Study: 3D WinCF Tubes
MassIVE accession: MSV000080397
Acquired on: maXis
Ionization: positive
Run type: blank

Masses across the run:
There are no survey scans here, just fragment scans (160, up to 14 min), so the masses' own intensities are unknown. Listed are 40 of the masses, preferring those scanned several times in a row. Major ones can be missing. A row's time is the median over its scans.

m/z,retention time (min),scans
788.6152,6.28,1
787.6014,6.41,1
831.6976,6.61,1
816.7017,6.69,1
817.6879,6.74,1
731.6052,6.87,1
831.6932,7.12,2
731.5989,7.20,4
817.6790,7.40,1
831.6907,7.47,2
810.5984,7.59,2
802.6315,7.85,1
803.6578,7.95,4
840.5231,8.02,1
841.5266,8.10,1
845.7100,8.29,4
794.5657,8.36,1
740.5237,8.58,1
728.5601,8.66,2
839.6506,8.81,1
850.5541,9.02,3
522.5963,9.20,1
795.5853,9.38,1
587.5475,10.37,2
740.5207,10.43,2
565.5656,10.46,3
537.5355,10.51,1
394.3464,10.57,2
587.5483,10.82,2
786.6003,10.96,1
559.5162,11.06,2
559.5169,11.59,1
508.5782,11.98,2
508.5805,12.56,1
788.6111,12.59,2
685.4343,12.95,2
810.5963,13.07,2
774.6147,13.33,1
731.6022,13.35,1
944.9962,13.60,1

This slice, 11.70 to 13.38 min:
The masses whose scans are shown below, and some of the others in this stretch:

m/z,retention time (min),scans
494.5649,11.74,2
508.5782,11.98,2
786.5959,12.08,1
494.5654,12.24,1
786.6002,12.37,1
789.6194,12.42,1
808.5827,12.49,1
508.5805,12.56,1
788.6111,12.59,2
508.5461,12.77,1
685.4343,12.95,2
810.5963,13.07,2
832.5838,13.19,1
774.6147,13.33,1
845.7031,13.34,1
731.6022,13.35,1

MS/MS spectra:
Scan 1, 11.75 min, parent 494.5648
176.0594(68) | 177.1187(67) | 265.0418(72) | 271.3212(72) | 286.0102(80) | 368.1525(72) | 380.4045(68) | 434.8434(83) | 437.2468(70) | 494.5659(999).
Ion formula probably C34H72N+. This scan alone may not settle the call.

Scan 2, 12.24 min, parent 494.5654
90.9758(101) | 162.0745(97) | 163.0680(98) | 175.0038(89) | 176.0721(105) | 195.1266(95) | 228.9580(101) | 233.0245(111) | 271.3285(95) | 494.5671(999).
Ion formula probably C34H72N+.

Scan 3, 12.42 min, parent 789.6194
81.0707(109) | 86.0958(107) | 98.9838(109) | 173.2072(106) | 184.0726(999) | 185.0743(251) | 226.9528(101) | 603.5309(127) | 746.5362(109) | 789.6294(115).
A weak lead: PC 36:1, C44H86NO8P, [M+H]+. What was isolated is the M+1 isotope of that ion.

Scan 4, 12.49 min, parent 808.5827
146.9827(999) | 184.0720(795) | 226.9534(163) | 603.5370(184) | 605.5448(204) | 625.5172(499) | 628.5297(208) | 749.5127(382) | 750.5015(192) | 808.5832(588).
Probably PC 38:5, C46H82NO8P, as [M+H]+.
Peak formulas, by exact mass:
- 808.5832 C46H83NO8P+ (precursor)
- 750.5015 C42H73NO8P+ (C4H10 lost)
- 749.5127 C43H74O8P+ (C3H9N lost)
- 628.5297 C40H70NO4+ (C6H13O4P lost)
- 603.5370 C39H71O4+
- 146.9827 C4H4O4P+

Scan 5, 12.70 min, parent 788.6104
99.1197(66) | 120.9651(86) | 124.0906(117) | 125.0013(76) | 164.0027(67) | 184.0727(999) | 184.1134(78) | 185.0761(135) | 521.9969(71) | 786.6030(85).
Likely formula C44H86NO8P ([M+H]+, ion C44H87NO8P+). Likely class: Glycerophospholipids.

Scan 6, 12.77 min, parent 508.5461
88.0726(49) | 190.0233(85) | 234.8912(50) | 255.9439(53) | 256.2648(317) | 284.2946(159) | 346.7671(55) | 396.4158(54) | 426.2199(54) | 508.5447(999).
Ion formula probably C34H70NO+.

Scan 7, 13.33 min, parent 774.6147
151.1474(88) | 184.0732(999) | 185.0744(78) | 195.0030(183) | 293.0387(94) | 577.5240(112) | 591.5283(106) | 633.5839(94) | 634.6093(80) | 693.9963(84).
Small ions: 151.1474 C11H19+. No formula scored well. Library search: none.

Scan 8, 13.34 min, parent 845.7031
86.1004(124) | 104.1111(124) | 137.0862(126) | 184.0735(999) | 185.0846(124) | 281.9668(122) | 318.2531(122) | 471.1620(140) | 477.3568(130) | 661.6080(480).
Ion formula probably C48H98N2O7P+. This scan alone may not settle the call.

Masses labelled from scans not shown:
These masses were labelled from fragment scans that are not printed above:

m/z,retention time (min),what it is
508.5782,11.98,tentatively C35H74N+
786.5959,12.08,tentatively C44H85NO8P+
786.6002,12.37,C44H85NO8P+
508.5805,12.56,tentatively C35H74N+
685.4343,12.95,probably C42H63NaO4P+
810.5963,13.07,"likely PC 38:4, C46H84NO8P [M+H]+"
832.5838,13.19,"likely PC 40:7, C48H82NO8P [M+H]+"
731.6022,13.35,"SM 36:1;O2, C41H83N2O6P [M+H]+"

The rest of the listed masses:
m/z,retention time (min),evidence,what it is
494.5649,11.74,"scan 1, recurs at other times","tentatively C34H72N+ (perhaps background, or a peak's tail)"
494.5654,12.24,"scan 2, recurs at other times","tentatively C34H72N+ (perhaps background, or a peak's tail)"
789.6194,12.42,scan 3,perhaps an isotope peak of C44H87NO8P+
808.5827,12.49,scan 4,"likely PC 38:5, C46H82NO8P [M+H]+"
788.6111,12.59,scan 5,probably C44H86NO8P [M+H]+
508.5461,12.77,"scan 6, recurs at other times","tentatively C34H70NO+ (perhaps background, or a peak's tail)"
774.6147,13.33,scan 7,not assigned
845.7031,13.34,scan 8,tentatively C48H98N2O7P+